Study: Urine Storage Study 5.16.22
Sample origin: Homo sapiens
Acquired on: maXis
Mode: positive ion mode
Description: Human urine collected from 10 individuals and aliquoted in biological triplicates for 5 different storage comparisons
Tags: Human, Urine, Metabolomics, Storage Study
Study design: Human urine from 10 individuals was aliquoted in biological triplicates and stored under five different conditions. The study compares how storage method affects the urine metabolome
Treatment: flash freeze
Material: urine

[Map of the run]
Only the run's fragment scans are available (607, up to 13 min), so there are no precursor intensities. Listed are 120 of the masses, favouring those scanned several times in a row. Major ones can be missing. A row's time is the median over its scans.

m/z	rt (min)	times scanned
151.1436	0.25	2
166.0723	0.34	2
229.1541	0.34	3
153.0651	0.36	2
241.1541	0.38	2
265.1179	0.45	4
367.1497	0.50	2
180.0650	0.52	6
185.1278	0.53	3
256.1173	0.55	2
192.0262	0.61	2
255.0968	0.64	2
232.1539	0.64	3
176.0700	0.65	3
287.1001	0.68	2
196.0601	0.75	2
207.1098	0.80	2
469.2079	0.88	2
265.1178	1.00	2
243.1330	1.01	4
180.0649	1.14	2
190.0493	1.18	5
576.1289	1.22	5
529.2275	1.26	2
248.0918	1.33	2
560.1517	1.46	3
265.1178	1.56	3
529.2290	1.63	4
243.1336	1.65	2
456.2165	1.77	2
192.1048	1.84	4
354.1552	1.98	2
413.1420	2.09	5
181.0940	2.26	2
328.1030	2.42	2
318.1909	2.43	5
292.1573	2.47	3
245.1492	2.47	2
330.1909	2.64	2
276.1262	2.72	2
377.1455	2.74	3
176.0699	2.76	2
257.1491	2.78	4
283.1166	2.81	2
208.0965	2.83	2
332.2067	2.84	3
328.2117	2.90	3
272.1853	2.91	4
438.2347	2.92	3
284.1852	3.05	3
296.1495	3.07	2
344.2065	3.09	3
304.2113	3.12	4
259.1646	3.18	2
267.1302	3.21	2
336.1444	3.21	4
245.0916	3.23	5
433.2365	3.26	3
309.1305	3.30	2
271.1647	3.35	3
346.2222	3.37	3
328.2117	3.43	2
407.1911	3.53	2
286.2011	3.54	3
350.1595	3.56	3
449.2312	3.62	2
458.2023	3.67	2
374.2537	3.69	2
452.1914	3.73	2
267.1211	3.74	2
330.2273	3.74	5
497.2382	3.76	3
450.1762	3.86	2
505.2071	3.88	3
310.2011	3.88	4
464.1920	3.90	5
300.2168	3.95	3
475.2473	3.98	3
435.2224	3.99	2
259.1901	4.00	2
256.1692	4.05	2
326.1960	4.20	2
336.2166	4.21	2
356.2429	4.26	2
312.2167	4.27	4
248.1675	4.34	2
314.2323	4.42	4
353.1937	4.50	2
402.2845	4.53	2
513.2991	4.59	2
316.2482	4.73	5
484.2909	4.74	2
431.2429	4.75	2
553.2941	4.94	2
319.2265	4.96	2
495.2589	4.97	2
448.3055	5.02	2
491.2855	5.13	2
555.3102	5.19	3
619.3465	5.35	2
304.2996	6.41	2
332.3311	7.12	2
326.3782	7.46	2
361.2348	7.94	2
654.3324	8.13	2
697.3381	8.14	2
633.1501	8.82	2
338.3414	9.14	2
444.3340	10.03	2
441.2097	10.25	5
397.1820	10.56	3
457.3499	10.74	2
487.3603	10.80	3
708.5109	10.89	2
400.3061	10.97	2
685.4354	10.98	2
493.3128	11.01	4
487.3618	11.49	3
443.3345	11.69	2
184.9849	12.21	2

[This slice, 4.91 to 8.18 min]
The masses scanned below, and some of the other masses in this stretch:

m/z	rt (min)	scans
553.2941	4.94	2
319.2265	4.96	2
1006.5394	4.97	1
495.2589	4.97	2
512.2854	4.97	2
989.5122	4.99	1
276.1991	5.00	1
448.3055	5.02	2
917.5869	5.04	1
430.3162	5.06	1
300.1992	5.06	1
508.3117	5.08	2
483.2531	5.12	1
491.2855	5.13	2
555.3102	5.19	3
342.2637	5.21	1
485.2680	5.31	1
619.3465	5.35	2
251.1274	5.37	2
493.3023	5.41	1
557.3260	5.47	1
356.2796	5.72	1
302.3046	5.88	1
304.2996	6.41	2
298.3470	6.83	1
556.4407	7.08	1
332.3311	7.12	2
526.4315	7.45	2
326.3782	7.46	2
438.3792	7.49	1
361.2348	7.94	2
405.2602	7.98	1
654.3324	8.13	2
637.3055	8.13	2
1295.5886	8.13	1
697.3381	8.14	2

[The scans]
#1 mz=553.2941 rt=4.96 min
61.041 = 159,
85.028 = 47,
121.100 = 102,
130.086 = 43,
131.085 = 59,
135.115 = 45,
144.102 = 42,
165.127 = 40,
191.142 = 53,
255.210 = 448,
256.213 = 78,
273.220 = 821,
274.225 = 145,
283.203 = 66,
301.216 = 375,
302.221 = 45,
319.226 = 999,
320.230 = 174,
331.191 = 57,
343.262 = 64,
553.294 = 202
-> Low-mass fragments fit 131.085 C10H11+, 121.100 C9H13+.

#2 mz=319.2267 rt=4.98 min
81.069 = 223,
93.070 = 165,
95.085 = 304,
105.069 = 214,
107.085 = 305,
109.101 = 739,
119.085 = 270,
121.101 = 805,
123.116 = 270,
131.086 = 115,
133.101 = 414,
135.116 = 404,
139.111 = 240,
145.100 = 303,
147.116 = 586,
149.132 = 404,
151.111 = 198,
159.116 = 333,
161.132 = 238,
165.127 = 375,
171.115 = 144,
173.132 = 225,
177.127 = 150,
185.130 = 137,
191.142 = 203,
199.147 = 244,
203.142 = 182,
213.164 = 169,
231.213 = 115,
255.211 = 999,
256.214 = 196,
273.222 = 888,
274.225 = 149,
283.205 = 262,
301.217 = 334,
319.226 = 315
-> Ion C20H31O3+, likely [M+H]+ of C20H30O3; structure open.
Candidates, with the chance of each:
  Isosteviol, CC12CCC3C(CCC4C(C)(C(=O)O)CCCC34C)(CC1=O)C2 as [M+H]+: 23%
  Steviol, C=C1CC23CCC4C(C)(C(=O)O)CCCC4(C)C2CCC1(O)C3 as [M+H]+: 12%
  C=C1CCC2C(C)(C(=O)O)CCCC2(C)C1CCC(=CCO)CO as [M+H-H2O]+: 8%
  other: 57%
Peak formulas, by exact mass:
  81.069 C6H9+
  93.070 C7H9+
  95.085 C7H11+
  105.069 C8H9+
  107.085 C8H11+
  109.101 C8H13+
  119.085 C9H11+
  121.101 C9H13+
  123.116 C9H15+
  131.086 C10H11+
  133.101 C10H13+
  135.116 C10H15+
  139.111 C9H15O+
  145.100 C11H13+
  147.116 C11H15+
  149.132 C11H17+
  151.111 C10H15O+
  159.116 C12H15+
  161.132 C12H17+
  165.127 C11H17O+
  171.115 C13H15+
  173.132 C13H17+
  177.127 C12H17O+
  185.130 C14H17+
  191.142 C13H19O+
  199.147 C15H19+
  203.142 C14H19O+
  213.164 C16H21+
  283.205 C20H27O+ (loss of 2 H2O)
  319.226 C20H31O3+ precursor

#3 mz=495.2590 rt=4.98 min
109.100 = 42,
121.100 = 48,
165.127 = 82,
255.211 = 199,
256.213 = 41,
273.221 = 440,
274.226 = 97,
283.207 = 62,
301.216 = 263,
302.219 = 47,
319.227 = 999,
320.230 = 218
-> Ion formula probably C26H39O9+.
Candidates for C26H38O9 [M+H]+, with the chance of each:
  CC12CCC3C(CCC4C(C)(C(=O)OC5OC(C(=O)O)C(O)C(O)C5O)CCCC34C)(CC1=O)C2 (in silico): 11%
  other: 89%
Peak formulas, by exact mass:
  109.100 C8H13+
  121.100 C9H13+
  165.127 C11H17O+
  273.221 C19H29O+
  301.216 C20H29O2+
  319.227 C20H31O3+

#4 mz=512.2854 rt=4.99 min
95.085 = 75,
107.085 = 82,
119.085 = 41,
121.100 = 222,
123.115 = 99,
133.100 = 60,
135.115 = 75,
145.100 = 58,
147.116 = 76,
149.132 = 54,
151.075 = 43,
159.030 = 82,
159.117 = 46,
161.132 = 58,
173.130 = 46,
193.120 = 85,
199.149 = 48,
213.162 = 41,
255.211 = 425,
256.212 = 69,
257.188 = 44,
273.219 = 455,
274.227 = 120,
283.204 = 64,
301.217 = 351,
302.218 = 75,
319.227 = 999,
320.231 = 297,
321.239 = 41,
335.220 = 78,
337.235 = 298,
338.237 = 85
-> Ion C26H42NO9+, likely [M+NH4]+ of C26H38O9; structure open.
Peak formulas, by exact mass:
  95.085 C7H11+
  107.085 C8H11+
  119.085 C9H11+
  121.100 C9H13+
  133.100 C10H13+
  135.115 C10H15+
  145.100 C11H13+
  147.116 C11H15+
  149.132 C11H17+
  151.075 C9H11O2+
  161.132 C12H17+
  173.130 C13H17+
  193.120 C12H17O2+
  213.162 C16H21+
  257.188 C18H25O+
  273.219 C19H29O+
  274.227 C19H30O+•
  283.204 C20H27O+
  319.227 C20H31O3+
  321.239 C20H33O3+
  335.220 C20H31O4+
  337.235 C20H33O4+

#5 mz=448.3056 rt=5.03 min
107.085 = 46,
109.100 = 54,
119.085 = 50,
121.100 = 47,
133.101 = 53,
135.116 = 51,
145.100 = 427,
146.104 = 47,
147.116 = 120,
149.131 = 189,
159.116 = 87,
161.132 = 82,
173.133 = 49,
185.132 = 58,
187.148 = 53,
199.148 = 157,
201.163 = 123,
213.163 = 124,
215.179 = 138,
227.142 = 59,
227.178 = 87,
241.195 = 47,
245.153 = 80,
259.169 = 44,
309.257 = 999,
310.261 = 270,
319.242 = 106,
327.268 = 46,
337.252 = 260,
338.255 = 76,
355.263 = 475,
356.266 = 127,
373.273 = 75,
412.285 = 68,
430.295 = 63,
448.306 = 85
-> The ion is C26H42NO5+.
Peak formulas, by exact mass:
  107.085 C8H11+
  109.100 C8H13+
  119.085 C9H11+
  121.100 C9H13+
  133.101 C10H13+
  135.116 C10H15+
  145.100 C11H13+
  147.116 C11H15+
  149.131 C11H17+
  159.116 C12H15+
  161.132 C12H17+
  185.132 C14H17+
  187.148 C14H19+
  199.148 C15H19+
  201.163 C15H21+
  213.163 C16H21+
  215.179 C16H23+
  227.142 C16H19O+
  227.178 C17H23+
  241.195 C18H25+
  245.153 C16H21O2+
  259.169 C17H23O2+
  309.257 C23H33+
  327.268 C23H35O+
  337.252 C24H33O+
  355.263 C24H35O2+ (loss of C2H7NO3)
  373.273 C24H37O3+ (loss of C2H5NO2)
  412.285 C26H38NO3+ (loss of 2 H2O)
  430.295 C26H40NO4+ (loss of H2O)
  448.306 C26H42NO5+ precursor

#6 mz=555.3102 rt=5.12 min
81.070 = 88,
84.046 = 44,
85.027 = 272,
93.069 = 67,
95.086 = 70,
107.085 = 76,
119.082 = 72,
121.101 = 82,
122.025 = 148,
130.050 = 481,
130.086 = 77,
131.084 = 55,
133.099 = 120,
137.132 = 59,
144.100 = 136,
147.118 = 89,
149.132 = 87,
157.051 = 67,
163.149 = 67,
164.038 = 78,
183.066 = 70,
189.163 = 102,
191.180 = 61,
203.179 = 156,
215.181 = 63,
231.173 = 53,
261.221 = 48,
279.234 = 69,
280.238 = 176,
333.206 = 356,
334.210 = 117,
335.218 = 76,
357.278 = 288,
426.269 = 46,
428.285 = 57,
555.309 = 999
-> Low-mass fragments fit 149.132 C11H17+, 137.132 C10H17+, 131.084 C10H11+, 130.086 C6H12NO2+, 130.050 C5H8NO3+, 121.101 C9H13+, 107.085 C8H11+, 93.069 C7H9+, 85.027 C4H5O2+, 81.070 C6H9+.

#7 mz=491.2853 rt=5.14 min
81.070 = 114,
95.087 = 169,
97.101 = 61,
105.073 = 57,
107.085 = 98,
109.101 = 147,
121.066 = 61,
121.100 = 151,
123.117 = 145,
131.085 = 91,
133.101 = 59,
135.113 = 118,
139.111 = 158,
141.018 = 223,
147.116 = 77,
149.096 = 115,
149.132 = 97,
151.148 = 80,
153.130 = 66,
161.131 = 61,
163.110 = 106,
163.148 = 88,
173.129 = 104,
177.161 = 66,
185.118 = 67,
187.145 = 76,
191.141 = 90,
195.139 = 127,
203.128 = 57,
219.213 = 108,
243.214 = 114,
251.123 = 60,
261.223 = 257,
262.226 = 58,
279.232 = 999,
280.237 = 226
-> Ion C24H43O10+, likely [M+H]+ of C24H42O10; structure open.
Candidates for C24H42O10 [M+H]+, with the chance of each:
  12-Hydroxy-13-O-glucuronoside-octadec-9Z-enoate, CCCCCC(O)C(CC=CCCCCCCCC(=O)O)OC1OC(C(=O)O)C(O)C(O)C1O: 10%
  12-O-Glucuronoside-13-hydroxyoctadec-9Z-enoate, CCCCCC(OC1OC(C(=O)O)C(O)C(O)C1O)C(O)CC=CCCCCCCCC(=O)O: 10%
  9-Hydroxy-10-O-glucuronoside-12Z-octadecenoate, CCCCCC=CCC(OC1OC(C(=O)O)C(O)C(O)C1O)C(O)CCCCCCCC(=O)O: 9%
  10-Hydroxy-octadec-12Z-enoate-9-glucuronide, CCCCCC=CCC(O)C(CCCCCCCC(=O)O)OC1OC(C(=O)O)C(O)C(O)C1O: 4%
  other: 67%
Peak formulas, by exact mass:
  81.070 C6H9+
  97.101 C7H13+
  107.085 C8H11+
  109.101 C8H13+
  121.100 C9H13+
  131.085 C10H11+
  139.111 C9H15O+
  141.018 C6H5O4+
  147.116 C11H15+
  149.132 C11H17+
  151.148 C11H19+
  161.131 C12H17+
  163.110 C11H15O+
  163.148 C12H19+
  191.141 C13H19O+
  203.128 C10H19O4+
  279.232 C18H31O2+

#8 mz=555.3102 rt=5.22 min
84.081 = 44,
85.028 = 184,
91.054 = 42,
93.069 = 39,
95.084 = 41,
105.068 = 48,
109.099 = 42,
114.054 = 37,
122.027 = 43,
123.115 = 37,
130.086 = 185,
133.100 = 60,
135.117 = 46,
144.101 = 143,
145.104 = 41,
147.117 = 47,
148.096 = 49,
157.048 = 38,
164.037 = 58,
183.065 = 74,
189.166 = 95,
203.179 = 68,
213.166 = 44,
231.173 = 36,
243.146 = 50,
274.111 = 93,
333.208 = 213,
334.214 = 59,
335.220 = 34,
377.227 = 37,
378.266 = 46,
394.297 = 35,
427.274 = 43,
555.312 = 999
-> Low-mass fragments fit 148.096 C6H14NO3+, 147.117 C11H15+, 135.117 C10H15+, 133.100 C10H13+, 130.086 C6H12NO2+, 114.054 C5H8NO2+, 95.084 C7H11+, 93.069 C7H9+, 91.054 C7H7+, 85.028 C4H5O2+, 84.081 C5H10N+. Possible markers: 91.054 (benzyl or tropylium), 84.081 (lysine or pipecolate immonium).

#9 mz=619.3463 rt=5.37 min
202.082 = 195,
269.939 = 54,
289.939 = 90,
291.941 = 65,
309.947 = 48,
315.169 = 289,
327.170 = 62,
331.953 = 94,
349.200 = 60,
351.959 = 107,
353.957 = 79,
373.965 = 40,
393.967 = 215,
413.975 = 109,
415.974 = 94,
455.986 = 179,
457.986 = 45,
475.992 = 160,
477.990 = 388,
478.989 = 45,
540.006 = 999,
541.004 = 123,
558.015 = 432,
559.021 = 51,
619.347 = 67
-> Ion formula probably C33H48N4NaO6+. A better scan would help confirm this. Some main peaks are unassigned, so the spectrum may be mixed.

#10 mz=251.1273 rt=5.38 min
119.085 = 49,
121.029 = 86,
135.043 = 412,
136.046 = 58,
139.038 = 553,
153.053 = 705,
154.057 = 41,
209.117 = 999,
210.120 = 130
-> Ion C14H19O4+, likely [M+H]+ of C14H18O4; structure open.
Peak formulas, by exact mass:
  119.085 C9H11+
  135.043 C8H7O2+
  139.038 C7H7O3+
  153.053 C8H9O3+ (loss of C6H10O)
  209.117 C12H17O3+ (loss of C2H2O)

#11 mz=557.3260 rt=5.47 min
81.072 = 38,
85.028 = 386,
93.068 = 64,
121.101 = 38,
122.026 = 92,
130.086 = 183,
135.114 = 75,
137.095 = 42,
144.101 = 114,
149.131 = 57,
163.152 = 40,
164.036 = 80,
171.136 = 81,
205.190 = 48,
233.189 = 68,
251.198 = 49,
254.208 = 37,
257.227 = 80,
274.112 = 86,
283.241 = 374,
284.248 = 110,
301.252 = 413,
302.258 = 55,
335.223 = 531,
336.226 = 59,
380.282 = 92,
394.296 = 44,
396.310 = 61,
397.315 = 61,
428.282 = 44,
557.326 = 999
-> Low-mass fragments fit 149.131 C11H17+, 121.101 C9H13+, 85.028 C4H5O2+.

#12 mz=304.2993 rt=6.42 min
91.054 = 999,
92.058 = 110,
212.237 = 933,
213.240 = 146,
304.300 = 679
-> Benzododecinium, CCCCCCCCCCCC[N+](C)(C)Cc1ccccc1 or a close isomer (C21H38N, [M]+).
Peak formulas, by exact mass:
  91.054 C7H7+
  212.237 C14H30N+ (loss of C7H8)
  304.300 C21H38N+ precursor

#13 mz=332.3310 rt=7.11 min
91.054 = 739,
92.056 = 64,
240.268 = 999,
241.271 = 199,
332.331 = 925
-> Benzyl-dimethyl-tetradecylammonium, CCCCCCCCCCCCCC[N+](C)(C)Cc1ccccc1 or a close isomer (C23H42N, [M]+).
Peak formulas, by exact mass:
  91.054 C7H7+
  240.268 C16H34N+ (loss of C7H8)
  332.331 C23H42N+ precursor

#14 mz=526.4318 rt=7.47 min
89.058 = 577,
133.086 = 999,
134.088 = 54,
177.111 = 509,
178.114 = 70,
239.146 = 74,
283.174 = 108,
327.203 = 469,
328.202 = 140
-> Ion C27H60NO8+, likely [M+NH4]+ of C27H56O8; structure open.
Candidates for C27H56O8 [M+NH4]+, with the chance of each:
  CCCCCCCCCCCCCOCCOCCOCCOCCOCCOCCOCCO: 19%
  CCCCCCCCCCCC(C)OCCOCCOCCOCCOCCOCCOCCO (in silico): 10%
  other: 71%
Peak formulas, by exact mass:
  283.174 C12H27O7+

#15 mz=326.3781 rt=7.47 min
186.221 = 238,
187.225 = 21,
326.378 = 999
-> [M]+ of C22H48N; probably Didecyl-dimethylammonium, CCCCCCCCCC[N+](C)(C)CCCCCCCCCC or a near isomer. Class: Organonitrogen compounds. A better scan would help confirm this.
Peak formulas, by exact mass:
  186.221 C12H28N+
  326.378 C22H48N+ precursor

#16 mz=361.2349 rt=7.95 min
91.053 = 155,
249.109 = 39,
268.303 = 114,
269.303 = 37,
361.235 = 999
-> Ion formula probably C20H34NaO4+.
Peak formulas, by exact mass:
  91.053 C7H7+
  249.109 C12H18NaO4+
  361.235 C20H34NaO4+ precursor

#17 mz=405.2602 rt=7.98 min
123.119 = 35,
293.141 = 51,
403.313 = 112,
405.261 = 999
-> Ion formula probably C22H38NaO5+.

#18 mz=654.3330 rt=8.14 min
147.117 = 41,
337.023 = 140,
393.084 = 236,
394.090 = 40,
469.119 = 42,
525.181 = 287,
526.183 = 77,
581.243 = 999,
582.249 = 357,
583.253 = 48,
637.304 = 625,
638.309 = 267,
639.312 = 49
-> Precursor loses NH3 to 637.304. Formula candidates: C29H52NO15+ 0.79. The first would be C29H48O15 as [M+NH4]+. Assuming C29H52NO15+: fragments: 637.304 C29H49O15+, 581.243 C25H41O15+, 525.181 C21H33O15+, 393.084 C11H21O15+, 147.117 C11H15+.

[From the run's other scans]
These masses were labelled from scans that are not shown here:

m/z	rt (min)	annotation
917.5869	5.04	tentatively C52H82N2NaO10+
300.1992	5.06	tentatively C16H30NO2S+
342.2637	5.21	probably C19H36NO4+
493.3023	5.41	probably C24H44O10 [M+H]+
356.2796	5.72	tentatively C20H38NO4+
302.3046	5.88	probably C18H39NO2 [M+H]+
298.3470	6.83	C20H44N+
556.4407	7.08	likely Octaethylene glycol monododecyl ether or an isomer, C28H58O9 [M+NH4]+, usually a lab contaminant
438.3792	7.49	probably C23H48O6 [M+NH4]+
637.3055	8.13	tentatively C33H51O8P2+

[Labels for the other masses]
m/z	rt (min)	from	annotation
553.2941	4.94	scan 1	unassigned
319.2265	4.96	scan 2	probably C20H30O3 [M+H]+
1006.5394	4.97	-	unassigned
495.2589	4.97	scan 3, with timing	probably [M+H]+ of the molecule that gives 512.2854 (C26H38O9)
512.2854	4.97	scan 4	probably C26H38O9 [M+NH4]+
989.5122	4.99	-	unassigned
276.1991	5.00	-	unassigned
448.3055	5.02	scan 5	C26H42NO5+
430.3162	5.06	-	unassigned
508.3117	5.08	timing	probably [M+NH4]+ of the molecule that gives 491.2855 (C24H42O10)
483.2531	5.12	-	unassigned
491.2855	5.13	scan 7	probably C24H42O10 [M+H]+
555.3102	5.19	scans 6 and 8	unassigned
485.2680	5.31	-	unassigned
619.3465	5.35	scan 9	tentatively C33H48N4NaO6+ (the spectrum may be mixed)
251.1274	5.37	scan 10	probably C14H18O4 [M+H]+
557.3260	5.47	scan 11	unassigned
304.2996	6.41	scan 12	Benzododecinium or an isomer, C21H38N [M]+, usually a lab contaminant
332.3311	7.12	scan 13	Benzyl-dimethyl-tetradecylammonium or an isomer, C23H42N [M]+, usually a lab contaminant
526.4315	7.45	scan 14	probably C27H56O8 [M+NH4]+
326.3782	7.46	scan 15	likely Didecyl-dimethylammonium or an isomer, C22H48N [M]+, usually a lab contaminant
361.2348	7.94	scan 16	tentatively C20H34NaO4+
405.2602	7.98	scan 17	tentatively C22H38NaO5+
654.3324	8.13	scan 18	unassigned
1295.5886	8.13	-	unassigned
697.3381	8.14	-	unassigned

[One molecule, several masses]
- At 4.97 min, 2 masses probably come from one molecule, C26H38O9: 512.2854 [M+NH4]+ and 495.2589 [M+H]+.
- At 5.13 min, 2 masses probably come from one molecule, C24H42O10: 491.2855 [M+H]+ and 508.3117 [M+NH4]+.